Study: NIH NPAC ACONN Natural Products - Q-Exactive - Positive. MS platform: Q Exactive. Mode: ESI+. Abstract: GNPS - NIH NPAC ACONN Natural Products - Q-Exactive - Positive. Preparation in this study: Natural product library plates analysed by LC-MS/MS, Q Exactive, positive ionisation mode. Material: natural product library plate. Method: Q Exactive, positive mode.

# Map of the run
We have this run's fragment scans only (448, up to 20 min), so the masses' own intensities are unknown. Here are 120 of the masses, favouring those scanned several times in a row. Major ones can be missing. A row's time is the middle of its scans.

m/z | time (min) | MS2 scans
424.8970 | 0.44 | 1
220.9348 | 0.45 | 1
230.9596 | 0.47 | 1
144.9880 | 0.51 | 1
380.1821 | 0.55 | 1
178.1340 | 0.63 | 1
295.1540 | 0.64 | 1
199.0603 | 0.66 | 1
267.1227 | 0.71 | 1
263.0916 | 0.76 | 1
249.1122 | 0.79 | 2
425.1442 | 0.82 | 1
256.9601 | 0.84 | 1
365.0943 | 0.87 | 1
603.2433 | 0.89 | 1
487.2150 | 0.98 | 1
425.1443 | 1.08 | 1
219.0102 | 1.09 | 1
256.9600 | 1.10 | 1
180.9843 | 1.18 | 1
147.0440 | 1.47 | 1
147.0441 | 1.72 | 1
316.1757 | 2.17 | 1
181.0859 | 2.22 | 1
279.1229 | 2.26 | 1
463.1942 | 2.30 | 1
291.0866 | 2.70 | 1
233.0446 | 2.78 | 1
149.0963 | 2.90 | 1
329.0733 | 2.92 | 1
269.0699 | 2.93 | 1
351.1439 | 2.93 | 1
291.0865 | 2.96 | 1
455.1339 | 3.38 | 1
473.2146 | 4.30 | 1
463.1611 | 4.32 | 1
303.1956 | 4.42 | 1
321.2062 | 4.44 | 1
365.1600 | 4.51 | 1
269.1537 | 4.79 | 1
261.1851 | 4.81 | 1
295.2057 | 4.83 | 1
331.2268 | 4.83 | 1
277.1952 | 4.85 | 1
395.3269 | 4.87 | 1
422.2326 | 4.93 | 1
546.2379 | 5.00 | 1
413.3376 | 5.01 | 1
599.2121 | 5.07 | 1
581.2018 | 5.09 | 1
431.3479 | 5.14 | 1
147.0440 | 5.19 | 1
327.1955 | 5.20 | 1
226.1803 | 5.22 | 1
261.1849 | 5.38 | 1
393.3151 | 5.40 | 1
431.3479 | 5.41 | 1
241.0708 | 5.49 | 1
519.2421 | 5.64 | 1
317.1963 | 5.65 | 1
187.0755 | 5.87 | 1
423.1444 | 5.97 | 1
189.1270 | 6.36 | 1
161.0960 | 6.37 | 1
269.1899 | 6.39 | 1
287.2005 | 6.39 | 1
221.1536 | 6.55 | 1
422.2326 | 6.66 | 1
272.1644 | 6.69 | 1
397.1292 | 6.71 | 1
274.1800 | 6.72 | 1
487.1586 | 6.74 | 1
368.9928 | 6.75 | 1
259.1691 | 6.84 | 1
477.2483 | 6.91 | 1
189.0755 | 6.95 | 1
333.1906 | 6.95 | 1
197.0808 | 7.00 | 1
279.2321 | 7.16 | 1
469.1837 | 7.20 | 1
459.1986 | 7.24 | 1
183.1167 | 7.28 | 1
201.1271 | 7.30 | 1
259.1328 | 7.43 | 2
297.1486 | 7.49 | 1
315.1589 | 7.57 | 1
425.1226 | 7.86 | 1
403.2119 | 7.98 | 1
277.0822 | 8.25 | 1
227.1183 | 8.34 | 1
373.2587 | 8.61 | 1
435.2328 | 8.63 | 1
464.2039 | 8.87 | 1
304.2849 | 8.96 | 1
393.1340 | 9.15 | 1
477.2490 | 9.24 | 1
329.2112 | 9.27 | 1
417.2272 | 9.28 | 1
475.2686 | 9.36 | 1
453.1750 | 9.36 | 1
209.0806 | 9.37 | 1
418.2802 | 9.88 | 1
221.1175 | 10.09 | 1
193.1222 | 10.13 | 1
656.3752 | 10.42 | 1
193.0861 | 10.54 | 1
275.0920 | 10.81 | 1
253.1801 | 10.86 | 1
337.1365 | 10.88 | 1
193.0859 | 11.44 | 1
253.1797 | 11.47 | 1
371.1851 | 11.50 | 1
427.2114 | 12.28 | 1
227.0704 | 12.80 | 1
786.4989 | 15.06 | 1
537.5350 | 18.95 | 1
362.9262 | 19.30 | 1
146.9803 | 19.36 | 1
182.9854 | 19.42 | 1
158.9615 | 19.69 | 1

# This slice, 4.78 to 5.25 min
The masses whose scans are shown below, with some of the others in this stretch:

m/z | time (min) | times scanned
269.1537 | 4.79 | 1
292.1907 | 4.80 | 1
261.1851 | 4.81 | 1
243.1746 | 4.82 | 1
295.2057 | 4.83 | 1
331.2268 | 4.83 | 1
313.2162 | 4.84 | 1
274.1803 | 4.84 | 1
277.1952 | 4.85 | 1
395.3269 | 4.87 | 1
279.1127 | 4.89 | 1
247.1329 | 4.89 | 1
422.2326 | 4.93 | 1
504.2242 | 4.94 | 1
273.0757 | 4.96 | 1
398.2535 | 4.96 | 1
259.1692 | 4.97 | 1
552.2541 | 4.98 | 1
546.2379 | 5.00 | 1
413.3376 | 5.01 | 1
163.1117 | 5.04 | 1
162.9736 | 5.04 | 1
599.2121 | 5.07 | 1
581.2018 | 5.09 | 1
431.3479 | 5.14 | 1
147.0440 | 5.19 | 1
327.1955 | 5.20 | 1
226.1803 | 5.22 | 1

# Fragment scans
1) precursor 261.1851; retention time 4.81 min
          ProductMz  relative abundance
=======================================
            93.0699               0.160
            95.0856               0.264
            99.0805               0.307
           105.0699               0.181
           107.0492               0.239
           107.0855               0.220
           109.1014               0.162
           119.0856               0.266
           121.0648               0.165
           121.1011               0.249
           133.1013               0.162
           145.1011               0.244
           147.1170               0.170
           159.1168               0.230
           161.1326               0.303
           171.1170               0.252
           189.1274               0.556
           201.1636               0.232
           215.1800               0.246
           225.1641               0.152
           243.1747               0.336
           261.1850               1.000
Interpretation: Composition C17H25O2+; not identified further.
Assigned peaks:
  93.0699 C7H9+
  95.0856 C7H11+
  99.0805 C6H11O+
  105.0699 C8H9+
  107.0492 C7H7O+
  107.0855 C8H11+
  109.1014 C8H13+
  119.0856 C9H11+
  121.0648 C8H9O+
  121.1011 C9H13+
  133.1013 C10H13+
  145.1011 C11H13+
  147.1170 C11H15+
  159.1168 C12H15+
  161.1326 C12H17+
  171.1170 C13H15+ (C4H10O2 lost)
  189.1274 C13H17O+ (C4H8O lost)
  201.1636 C15H21+ (C2H4O2 lost)
  215.1800 C16H23+ (CH2O2 lost)
  225.1641 C17H21+ (2 H2O lost)
  243.1747 C17H23O+ (H2O lost)
  261.1850 precursor

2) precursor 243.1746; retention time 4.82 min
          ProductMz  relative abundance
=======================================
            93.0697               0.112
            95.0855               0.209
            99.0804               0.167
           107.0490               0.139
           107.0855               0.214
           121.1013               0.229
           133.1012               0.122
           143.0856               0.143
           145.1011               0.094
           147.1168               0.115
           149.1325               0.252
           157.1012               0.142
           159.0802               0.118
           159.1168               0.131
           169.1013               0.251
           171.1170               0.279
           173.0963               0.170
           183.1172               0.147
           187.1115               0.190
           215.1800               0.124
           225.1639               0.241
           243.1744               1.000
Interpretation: Composition C17H23O+; not identified further.
Assigned peaks:
  93.0697 C7H9+
  95.0855 C7H11+
  99.0804 C6H11O+
  107.0490 C7H7O+
  107.0855 C8H11+
  121.1013 C9H13+
  133.1012 C10H13+
  143.0856 C11H11+
  145.1011 C11H13+ (C6H10O lost)
  147.1168 C11H15+ (C6H8O lost)
  149.1325 C11H17+ (C6H6O lost)
  157.1012 C12H13+ (C5H10O lost)
  159.0802 C11H11O+ (C6H12 lost)
  159.1168 C12H15+ (C5H8O lost)
  169.1013 C13H13+ (C4H10O lost)
  171.1170 C13H15+ (C4H8O lost)
  173.0963 C12H13O+ (C5H10 lost)
  183.1172 C14H15+ (C3H8O lost)
  187.1115 C13H15O+ (C4H8 lost)
  215.1800 C16H23+ (CO lost)
  225.1639 C17H21+ (H2O lost)
  243.1744 precursor

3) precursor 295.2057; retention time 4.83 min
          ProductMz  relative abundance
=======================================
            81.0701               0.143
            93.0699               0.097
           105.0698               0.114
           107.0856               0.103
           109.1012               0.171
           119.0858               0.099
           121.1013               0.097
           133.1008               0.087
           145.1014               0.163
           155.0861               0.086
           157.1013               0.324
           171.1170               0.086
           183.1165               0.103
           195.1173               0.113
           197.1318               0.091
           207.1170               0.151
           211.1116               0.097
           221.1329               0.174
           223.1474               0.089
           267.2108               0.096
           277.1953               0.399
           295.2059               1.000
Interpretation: Composition C21H27O+; not identified further. Class: Steroids and steroid derivatives.
Assigned peaks:
  81.0701 C6H9+
  93.0699 C7H9+
  105.0698 C8H9+
  107.0856 C8H11+
  109.1012 C8H13+
  119.0858 C9H11+
  121.1013 C9H13+
  133.1008 C10H13+
  145.1014 C11H13+
  155.0861 C12H11+
  157.1013 C12H13+
  171.1170 C13H15+
  183.1165 C14H15+
  195.1173 C15H15+
  197.1318 C15H17+ (C6H10O lost)
  207.1170 C16H15+ (C5H12O lost)
  211.1116 C15H15O+ (C6H12 lost)
  221.1329 C17H17+ (C4H10O lost)
  223.1474 C17H19+ (C4H8O lost)
  267.2108 C20H27+ (CO lost)
  277.1953 C21H25+ (H2O lost)
  295.2059 precursor

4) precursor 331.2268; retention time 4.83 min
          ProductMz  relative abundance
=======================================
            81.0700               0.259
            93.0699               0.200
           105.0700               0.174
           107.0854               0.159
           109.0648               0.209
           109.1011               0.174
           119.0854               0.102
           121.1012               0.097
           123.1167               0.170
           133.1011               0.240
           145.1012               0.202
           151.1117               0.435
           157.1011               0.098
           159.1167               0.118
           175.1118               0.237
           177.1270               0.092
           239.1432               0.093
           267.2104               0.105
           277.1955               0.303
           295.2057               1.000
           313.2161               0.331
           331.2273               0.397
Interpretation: Composition C21H31O3+; not identified further.
Assigned peaks:
  81.0700 C6H9+
  93.0699 C7H9+
  105.0700 C8H9+
  107.0854 C8H11+
  109.0648 C7H9O+
  109.1011 C8H13+
  119.0854 C9H11+
  121.1012 C9H13+
  123.1167 C9H15+
  133.1011 C10H13+
  145.1012 C11H13+
  151.1117 C10H15O+
  157.1011 C12H13+
  159.1167 C12H15+
  175.1118 C12H15O+
  177.1270 C12H17O+
  267.2104 C20H27+ (CH2O2 + H2O lost)
  277.1955 C21H25+ (3 H2O lost)
  295.2057 C21H27O+ (2 H2O lost)
  313.2161 C21H29O2+ (H2O lost)
  331.2273 precursor

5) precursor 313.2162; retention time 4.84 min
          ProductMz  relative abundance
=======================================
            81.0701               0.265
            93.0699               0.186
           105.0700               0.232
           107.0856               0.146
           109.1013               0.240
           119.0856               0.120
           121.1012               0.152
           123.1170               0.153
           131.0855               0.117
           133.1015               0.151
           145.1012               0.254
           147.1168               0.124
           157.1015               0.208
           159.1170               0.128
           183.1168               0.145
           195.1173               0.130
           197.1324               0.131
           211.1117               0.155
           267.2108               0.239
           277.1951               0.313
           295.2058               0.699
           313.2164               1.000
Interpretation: Composition C21H29O2+; not identified further.
Assigned peaks:
  81.0701 C6H9+
  93.0699 C7H9+
  105.0700 C8H9+
  107.0856 C8H11+
  109.1013 C8H13+
  119.0856 C9H11+
  121.1012 C9H13+
  123.1170 C9H15+
  131.0855 C10H11+
  133.1015 C10H13+
  145.1012 C11H13+
  147.1168 C11H15+
  157.1015 C12H13+
  159.1170 C12H15+
  183.1168 C14H15+
  195.1173 C15H15+
  197.1324 C15H17+
  211.1117 C15H15O+
  267.2108 C20H27+ (CH2O2 lost)
  277.1951 C21H25+ (2 H2O lost)
  295.2058 C21H27O+ (H2O lost)
  313.2164 precursor

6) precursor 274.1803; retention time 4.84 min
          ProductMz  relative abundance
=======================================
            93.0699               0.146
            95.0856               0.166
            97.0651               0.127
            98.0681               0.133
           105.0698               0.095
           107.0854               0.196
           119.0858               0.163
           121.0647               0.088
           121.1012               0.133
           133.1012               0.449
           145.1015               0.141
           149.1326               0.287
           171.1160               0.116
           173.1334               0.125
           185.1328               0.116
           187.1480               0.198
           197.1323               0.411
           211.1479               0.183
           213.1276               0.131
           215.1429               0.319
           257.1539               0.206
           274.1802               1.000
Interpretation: Composition C17H24NO2+; not identified further.
Assigned peaks:
  93.0699 C7H9+
  95.0856 C7H11+
  97.0651 C6H9O+
  105.0698 C8H9+
  107.0854 C8H11+
  119.0858 C9H11+
  121.0647 C8H9O+
  121.1012 C9H13+
  133.1012 C10H13+
  145.1015 C11H13+
  149.1326 C11H17+
  171.1160 C13H15+
  173.1334 C13H17+
  185.1328 C14H17+ (C3H7NO2 lost)
  187.1480 C14H19+ (C3H5NO2 lost)
  197.1323 C15H17+ (C2H7NO2 lost)
  211.1479 C16H19+ (CH5NO2 lost)
  213.1276 C15H17O+ (C2H7NO lost)
  215.1429 C15H19O+ (C2H5NO lost)
  257.1539 C17H21O2+ (NH3 lost)
  274.1802 precursor

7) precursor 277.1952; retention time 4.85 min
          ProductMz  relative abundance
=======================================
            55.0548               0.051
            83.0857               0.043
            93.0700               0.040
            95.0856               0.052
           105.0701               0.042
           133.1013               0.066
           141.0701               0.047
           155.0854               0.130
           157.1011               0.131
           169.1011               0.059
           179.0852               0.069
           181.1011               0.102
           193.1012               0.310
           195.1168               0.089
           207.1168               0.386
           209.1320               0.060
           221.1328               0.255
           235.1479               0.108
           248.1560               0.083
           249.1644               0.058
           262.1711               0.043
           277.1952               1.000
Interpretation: Composition C21H25+; not identified further.
Assigned peaks:
  55.0548 C4H7+
  83.0857 C6H11+
  93.0700 C7H9+
  95.0856 C7H11+
  105.0701 C8H9+
  133.1013 C10H13+
  141.0701 C11H9+
  155.0854 C12H11+
  157.1011 C12H13+
  169.1011 C13H13+
  179.0852 C14H11+ (C7H14 lost)
  181.1011 C14H13+ (C7H12 lost)
  193.1012 C15H13+ (C6H12 lost)
  195.1168 C15H15+ (C6H10 lost)
  207.1168 C16H15+ (C5H10 lost)
  209.1320 C16H17+ (C5H8 lost)
  221.1328 C17H17+ (C4H8 lost)
  235.1479 C18H19+ (C3H6 lost)
  248.1560 C19H20+•
  249.1644 C19H21+ (C2H4 lost)
  262.1711 C20H22+•
  277.1952 precursor

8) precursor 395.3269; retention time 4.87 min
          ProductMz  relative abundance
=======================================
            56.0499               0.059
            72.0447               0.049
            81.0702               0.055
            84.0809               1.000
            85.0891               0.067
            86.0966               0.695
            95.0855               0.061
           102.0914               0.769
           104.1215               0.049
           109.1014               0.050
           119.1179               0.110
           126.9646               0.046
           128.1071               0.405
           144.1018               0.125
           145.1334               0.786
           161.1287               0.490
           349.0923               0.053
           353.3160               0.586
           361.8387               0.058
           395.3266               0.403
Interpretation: Composition C23H43N2O3+; not identified further.
Assigned peaks:
  56.0499 C3H6N+
  72.0447 C3H6NO+
  81.0702 C6H9+
  84.0809 C5H10N+
  86.0966 C5H12N+
  95.0855 C7H11+
  102.0914 C5H12NO+
  109.1014 C8H13+
  119.1179 C5H15N2O+
  128.1071 C7H14NO+
  144.1018 C7H14NO2+
  145.1334 C7H17N2O+
  161.1287 C7H17N2O2+
  353.3160 C21H41N2O2+ (C2H2O lost)
  395.3266 precursor

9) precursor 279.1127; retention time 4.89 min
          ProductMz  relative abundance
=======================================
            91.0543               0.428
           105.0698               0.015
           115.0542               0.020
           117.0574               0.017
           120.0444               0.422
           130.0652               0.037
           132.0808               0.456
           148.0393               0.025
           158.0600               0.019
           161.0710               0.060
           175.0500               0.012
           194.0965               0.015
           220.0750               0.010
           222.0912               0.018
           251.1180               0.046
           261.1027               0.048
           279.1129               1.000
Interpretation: Level 2: 3-benzylidene-4-methyl-1H-1,4-benzodiazepine-2,5-dione | C17H14N2O2 | [M+H]+ | CN1C(=O)c2ccccc2NC(=O)C1=Cc1ccccc1. Belongs to Benzodiazepines.
Assigned peaks:
  91.0543 C7H7+ benzyl/tropylium
  105.0698 C8H9+
  115.0542 C9H7+
  120.0444 C7H6NO+
  130.0652 C9H8N+
  132.0808 C9H10N+
  148.0393 C8H6NO2+
  158.0600 C10H8NO+
  161.0710 C9H9N2O+
  175.0500 C9H7N2O2+
  194.0965 C14H12N+ (C3H3NO2 lost)
  220.0750 C15H10NO+ (C2H5NO lost)
  222.0912 C15H12NO+ (C2H3NO lost)
  251.1180 C16H15N2O+ (CO lost)
  261.1027 C17H13N2O+ (H2O lost)
  279.1129 precursor

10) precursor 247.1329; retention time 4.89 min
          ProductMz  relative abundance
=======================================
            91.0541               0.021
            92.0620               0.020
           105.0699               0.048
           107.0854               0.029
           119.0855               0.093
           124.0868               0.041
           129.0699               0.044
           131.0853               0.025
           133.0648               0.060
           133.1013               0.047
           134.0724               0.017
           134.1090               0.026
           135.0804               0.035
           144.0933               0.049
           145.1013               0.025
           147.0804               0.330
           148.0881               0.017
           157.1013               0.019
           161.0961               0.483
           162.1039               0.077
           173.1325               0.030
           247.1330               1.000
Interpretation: Composition C15H19O3+; not identified further.
Assigned peaks:
  91.0541 C7H7+
  105.0699 C8H9+
  107.0854 C8H11+
  119.0855 C9H11+
  129.0699 C10H9+
  131.0853 C10H11+
  133.0648 C9H9O+
  133.1013 C10H13+
  135.0804 C9H11O+
  144.0933 C11H12+•
  145.1013 C11H13+
  147.0804 C10H11O+
  161.0961 C11H13O+ (C4H6O2 lost)
  162.1039 C11H14O+•
  173.1325 C13H17+ (C2H2O3 lost)
  247.1330 precursor

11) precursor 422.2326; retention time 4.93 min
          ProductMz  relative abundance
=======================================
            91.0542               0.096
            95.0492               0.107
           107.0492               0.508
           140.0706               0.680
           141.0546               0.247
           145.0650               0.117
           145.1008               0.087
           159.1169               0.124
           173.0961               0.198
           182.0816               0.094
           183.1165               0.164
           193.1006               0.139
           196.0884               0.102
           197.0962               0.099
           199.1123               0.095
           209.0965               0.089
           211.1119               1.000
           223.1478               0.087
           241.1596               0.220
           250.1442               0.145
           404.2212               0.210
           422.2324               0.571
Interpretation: Ion formula probably C26H32NO4+.
Assigned peaks:
  91.0542 C7H7+
  95.0492 C6H7O+
  107.0492 C7H7O+
  140.0706 C7H10NO2+
  141.0546 C7H9O3+
  145.0650 C10H9O+
  145.1008 C11H13+
  159.1169 C12H15+
  173.0961 C12H13O+
  182.0816 C9H12NO3+
  183.1165 C14H15+
  193.1006 C15H13+
  196.0884 C14H12O+•
  197.0962 C14H13O+
  199.1123 C14H15O+
  209.0965 C15H13O+
  211.1119 C15H15O+
  223.1478 C17H19+
  241.1596 C17H21O+
  250.1442 C14H20NO3+
  404.2212 C26H30NO3+ (H2O lost)
  422.2324 precursor

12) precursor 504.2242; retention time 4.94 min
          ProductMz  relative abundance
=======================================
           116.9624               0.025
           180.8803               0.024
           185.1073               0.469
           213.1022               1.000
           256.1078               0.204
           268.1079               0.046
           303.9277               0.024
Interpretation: Ion formula probably C27H30N5O5+. Class: Diazanaphthalenes.
Assigned peaks:
  185.1073 C12H13N2+
  213.1022 C13H13N2O+
  256.1078 C14H14N3O2+
  268.1079 C15H14N3O2+

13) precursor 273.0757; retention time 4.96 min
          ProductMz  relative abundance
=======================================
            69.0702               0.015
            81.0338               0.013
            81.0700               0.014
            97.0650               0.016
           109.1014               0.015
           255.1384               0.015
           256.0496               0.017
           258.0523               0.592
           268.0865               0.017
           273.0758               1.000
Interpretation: Ion C15H13O5+, likely [M+H]+ of C15H12O5; structure open.
Assigned peaks:
  258.0523 C14H10O5+•
  273.0758 precursor

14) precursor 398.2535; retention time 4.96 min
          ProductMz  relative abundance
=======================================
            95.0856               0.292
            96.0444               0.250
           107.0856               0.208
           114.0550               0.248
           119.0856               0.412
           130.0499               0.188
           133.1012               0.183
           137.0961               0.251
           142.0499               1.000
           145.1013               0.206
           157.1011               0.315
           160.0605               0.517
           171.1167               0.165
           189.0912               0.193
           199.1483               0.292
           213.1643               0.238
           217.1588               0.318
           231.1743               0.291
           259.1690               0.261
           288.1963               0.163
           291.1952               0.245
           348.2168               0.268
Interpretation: Ion formula probably C21H36NO6+.
Assigned peaks:
  95.0856 C7H11+
  96.0444 C5H6NO+
  107.0856 C8H11+
  114.0550 C5H8NO2+
  119.0856 C9H11+
  130.0499 C5H8NO3+
  133.1012 C10H13+
  137.0961 C9H13O+
  142.0499 C6H8NO3+
  145.1013 C11H13+
  157.1011 C12H13+
  160.0605 C6H10NO4+
  171.1167 C13H15+
  189.0912 C12H13O2+
  199.1483 C15H19+
  213.1643 C16H21+
  217.1588 C15H21O+
  231.1743 C16H23O+
  288.1963 C18H26NO2+
  291.1952 C18H27O3+
  348.2168 C20H30NO4+

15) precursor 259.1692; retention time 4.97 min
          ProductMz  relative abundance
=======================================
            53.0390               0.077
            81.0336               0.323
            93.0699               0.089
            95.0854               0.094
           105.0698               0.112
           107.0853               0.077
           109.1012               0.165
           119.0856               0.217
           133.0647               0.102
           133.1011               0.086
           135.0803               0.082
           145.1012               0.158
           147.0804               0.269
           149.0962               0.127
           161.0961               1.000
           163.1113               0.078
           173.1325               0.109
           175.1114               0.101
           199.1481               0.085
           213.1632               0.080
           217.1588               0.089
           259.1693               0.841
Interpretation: Composition C17H23O2+; not identified further.
Assigned peaks:
  53.0390 C4H5+
  81.0336 C5H5O+
  93.0699 C7H9+
  95.0854 C7H11+
  105.0698 C8H9+
  107.0853 C8H11+
  109.1012 C8H13+
  119.0856 C9H11+
  133.0647 C9H9O+
  133.1011 C10H13+
  135.0803 C9H11O+
  145.1012 C11H13+
  147.0804 C10H11O+
  149.0962 C10H13O+
  161.0961 C11H13O+ (C6H10O lost)
  163.1113 C11H15O+ (C6H8O lost)
  173.1325 C13H17+ (C4H6O2 lost)
  175.1114 C12H15O+ (C5H8O lost)
  199.1481 C15H19+ (C2H4O2 lost)
  213.1632 C16H21+ (CH2O2 lost)
  217.1588 C15H21O+ (C2H2O lost)
  259.1693 precursor

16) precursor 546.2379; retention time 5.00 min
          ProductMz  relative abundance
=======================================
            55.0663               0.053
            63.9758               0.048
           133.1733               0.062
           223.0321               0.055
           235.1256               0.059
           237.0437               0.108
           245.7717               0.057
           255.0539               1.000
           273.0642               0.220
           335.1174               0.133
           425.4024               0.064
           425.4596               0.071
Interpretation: Ranked ion formulas (unconfirmed): C25H42NO8P2+ 0.40.

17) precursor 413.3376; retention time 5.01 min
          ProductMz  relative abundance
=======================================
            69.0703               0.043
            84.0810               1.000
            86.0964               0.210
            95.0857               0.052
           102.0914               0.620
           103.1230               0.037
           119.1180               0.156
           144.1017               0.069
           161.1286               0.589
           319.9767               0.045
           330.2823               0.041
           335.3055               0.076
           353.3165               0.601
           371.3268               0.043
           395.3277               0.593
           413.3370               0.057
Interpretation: Ion C23H45N2O4+, likely [M+H]+ of C23H44N2O4; structure open. Class: Fatty Acyls.
Assigned peaks:
  69.0703 C5H9+
  84.0810 C5H10N+
  86.0964 C5H12N+
  95.0857 C7H11+
  102.0914 C5H12NO+
  119.1180 C5H15N2O+
  144.1017 C7H14NO2+
  161.1286 C7H17N2O2+
  335.3055 C21H39N2O+ (C2H6O3 lost)
  353.3165 C21H41N2O2+ (C2H4O2 lost)
  371.3268 C21H43N2O3+ (C2H2O lost)
  395.3277 C23H43N2O3+ (H2O lost)
  413.3370 precursor

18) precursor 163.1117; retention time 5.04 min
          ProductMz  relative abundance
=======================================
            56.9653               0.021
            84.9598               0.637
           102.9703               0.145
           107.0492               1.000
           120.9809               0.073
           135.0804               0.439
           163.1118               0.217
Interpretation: Composition C11H15O+; not identified further.
Assigned peaks:
  107.0492 C7H7O+ (C4H8 lost)
  135.0804 C9H11O+ (C2H4 lost)
  163.1118 precursor

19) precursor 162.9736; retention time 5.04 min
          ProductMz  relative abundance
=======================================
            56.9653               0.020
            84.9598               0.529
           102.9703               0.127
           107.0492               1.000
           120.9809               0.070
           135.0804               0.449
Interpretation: No confident match or formula.

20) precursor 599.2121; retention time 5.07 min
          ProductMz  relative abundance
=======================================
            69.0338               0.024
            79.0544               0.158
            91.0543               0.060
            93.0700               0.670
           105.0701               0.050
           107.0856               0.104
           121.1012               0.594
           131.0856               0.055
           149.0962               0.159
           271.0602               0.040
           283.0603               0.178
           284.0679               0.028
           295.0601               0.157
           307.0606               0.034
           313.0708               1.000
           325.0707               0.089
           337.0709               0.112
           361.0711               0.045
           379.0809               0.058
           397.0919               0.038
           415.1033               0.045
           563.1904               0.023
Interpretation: Ion C31H35O12+, likely [M+H]+ of C31H34O12; structure open. Class: Flavonoids.
Structure candidates for C31H34O12 [M+H]+, most likely first:
  C=CC(C)(O)CCC=C(C)C(=O)OCC1OC(c2c(O)cc(O)c3c(=O)cc(-c4ccc(O)cc4)oc23)C(O)C(O)C1O, p=45%
  C=CC(C)(O)CCC=C(C)C(=O)OCC1OC(c2c(O)cc3oc(-c4ccc(O)cc4)cc(=O)c3c2O)C(O)C(O)C1O, p=10%
  not listed, p=45%
Assigned peaks:
  79.0544 C6H7+
  91.0543 C7H7+
  93.0700 C7H9+
  105.0701 C8H9+
  107.0856 C8H11+
  121.1012 C9H13+
  131.0856 C10H11+
  149.0962 C10H13O+
  283.0603 C16H11O5+
  295.0601 C17H11O5+
  313.0708 C17H13O6+
  325.0707 C18H13O6+
  337.0709 C19H13O6+
  361.0711 C21H13O6+
  379.0809 C21H15O7+
  415.1033 C21H19O9+

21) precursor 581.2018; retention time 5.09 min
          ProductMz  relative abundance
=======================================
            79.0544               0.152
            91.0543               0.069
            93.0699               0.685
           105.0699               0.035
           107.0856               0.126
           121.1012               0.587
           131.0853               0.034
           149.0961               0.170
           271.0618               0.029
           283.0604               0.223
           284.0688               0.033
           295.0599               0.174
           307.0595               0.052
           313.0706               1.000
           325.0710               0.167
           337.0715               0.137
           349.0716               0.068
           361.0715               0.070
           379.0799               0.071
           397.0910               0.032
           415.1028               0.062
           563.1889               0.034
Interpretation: Appears at about the same time as scan 20, and the two masses fit one molecule, C31H34O12, as [M+H]+ there and [M+H-H2O]+ here. The ion is then C31H33O11+.
Assigned peaks:
  79.0544 C6H7+
  91.0543 C7H7+
  93.0699 C7H9+
  107.0856 C8H11+
  121.1012 C9H13+
  149.0961 C10H13O+
  283.0604 C16H11O5+
  295.0599 C17H11O5+
  307.0595 C18H11O5+
  313.0706 C17H13O6+
  325.0710 C18H13O6+
  337.0715 C19H13O6+
  349.0716 C20H13O6+
  361.0715 C21H13O6+
  415.1028 C21H19O9+

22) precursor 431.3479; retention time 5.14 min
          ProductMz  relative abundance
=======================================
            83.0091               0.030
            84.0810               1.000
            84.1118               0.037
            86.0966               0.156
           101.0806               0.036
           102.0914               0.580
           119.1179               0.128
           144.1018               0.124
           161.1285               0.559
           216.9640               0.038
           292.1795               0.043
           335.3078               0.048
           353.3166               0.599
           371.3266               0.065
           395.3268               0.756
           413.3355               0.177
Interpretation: Ion formula probably C23H47N2O5+. Class: Fatty Acyls.
Assigned peaks:
  84.0810 C5H10N+
  86.0966 C5H12N+
  102.0914 C5H12NO+
  119.1179 C5H15N2O+
  144.1018 C7H14NO2+
  161.1285 C7H17N2O2+
  353.3166 C21H41N2O2+ (C2H6O3 lost)
  371.3266 C21H43N2O3+ (C2H4O2 lost)
  395.3268 C23H43N2O3+ (2 H2O lost)

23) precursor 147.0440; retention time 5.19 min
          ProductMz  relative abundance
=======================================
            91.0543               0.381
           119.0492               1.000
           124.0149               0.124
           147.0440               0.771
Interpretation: Composition C9H7O2+; not identified further.
Assigned peaks:
  91.0543 C7H7+ (C2O2 lost)
  119.0492 C8H7O+ (CO lost)
  147.0440 precursor

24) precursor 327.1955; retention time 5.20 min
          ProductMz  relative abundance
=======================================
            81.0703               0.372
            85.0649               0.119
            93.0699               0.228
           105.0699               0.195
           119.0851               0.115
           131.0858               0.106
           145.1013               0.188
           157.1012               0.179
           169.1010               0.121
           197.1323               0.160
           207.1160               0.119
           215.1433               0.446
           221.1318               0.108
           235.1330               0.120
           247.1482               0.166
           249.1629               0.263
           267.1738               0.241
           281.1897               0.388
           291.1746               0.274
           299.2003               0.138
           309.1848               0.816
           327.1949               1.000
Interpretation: Composition C21H27O3+; not identified further.
Assigned peaks:
  81.0703 C6H9+
  85.0649 C5H9O+
  93.0699 C7H9+
  105.0699 C8H9+
  119.0851 C9H11+
  131.0858 C10H11+
  145.1013 C11H13+
  157.1012 C12H13+
  169.1010 C13H13+
  197.1323 C15H17+
  207.1160 C16H15+
  215.1433 C15H19O+
  221.1318 C17H17+
  235.1330 C14H19O3+ (C7H8 lost)
  247.1482 C19H19+
  249.1629 C19H21+ (C2H6O3 lost)
  267.1738 C19H23O+ (C2H4O2 lost)
  281.1897 C20H25O+ (CH2O2 lost)
  291.1746 C21H23O+ (2 H2O lost)
  299.2003 C20H27O2+ (CO lost)
  309.1848 C21H25O2+ (H2O lost)
  327.1949 precursor

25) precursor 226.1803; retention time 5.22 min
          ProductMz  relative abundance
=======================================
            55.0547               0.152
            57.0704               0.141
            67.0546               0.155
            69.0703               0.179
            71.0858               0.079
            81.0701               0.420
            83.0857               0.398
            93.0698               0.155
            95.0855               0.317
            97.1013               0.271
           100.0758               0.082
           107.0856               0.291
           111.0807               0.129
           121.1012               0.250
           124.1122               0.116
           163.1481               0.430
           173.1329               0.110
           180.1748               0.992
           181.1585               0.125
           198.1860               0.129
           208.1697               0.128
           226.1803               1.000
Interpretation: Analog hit: FA 13:1;O2 | [M+H-H2O]+ | delta -0.9840 | +HN -O. 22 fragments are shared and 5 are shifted. Ion formula C13H24NO2+. Probably O replaced by NH (such as acid to amide); the site is not known. Treat the relationship as a lead only.
Assigned peaks:
  55.0547 C4H7+
  57.0704 C4H9+
  67.0546 C5H7+
  69.0703 C5H9+
  71.0858 C5H11+
  81.0701 C6H9+
  83.0857 C6H11+
  93.0698 C7H9+
  95.0855 C7H11+
  97.1013 C7H13+
  100.0758 C5H10NO+
  107.0856 C8H11+
  111.0807 C7H11O+
  121.1012 C9H13+
  124.1122 C8H14N+
  163.1481 C12H19+ (CH5NO2 lost)
  180.1748 C12H22N+ (CH2O2 lost)
  181.1585 C12H21O+ (CH3NO lost)
  226.1803 precursor

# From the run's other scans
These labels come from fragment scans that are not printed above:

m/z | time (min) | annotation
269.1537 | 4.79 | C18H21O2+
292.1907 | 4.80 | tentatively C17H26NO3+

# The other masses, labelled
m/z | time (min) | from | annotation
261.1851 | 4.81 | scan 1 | C17H25O2+
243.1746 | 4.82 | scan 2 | C17H23O+
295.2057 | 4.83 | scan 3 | C21H27O+
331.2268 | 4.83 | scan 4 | C21H31O3+
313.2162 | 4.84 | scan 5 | C21H29O2+
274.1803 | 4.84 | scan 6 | C17H24NO2+
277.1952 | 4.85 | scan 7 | C21H25+
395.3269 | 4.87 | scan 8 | C23H43N2O3+
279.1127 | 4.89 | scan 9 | putatively 3-benzylidene-4-methyl-1H-1,4-benzodiazepine-2,5-dione, C17H14N2O2 [M+H]+
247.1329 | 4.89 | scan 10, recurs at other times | C15H19O3+ (perhaps background, or a peak's tail)
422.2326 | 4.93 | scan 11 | tentatively C26H32NO4+
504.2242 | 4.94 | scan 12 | tentatively C27H30N5O5+
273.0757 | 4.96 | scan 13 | probably C15H12O5 [M+H]+
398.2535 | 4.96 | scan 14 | tentatively C21H36NO6+
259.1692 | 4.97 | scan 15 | C17H23O2+
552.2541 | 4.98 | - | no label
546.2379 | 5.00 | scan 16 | no label
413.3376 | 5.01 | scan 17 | probably C23H44N2O4 [M+H]+
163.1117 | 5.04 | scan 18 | C11H15O+
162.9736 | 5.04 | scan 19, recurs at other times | no label (perhaps background, or a peak's tail)
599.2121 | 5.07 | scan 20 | probably C31H34O12 [M+H]+
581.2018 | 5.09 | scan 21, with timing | probably [M+H-H2O]+ of the molecule that gives 599.2121 (C31H34O12)
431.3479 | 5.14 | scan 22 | tentatively C23H47N2O5+
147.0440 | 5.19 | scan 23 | C9H7O2+
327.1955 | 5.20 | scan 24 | C21H27O3+
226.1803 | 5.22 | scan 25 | C13H24NO2+

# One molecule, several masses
- At 5.07 min, 2 masses probably come from one molecule, C31H34O12: 599.2121 [M+H]+ and 581.2018 [M+H-H2O]+.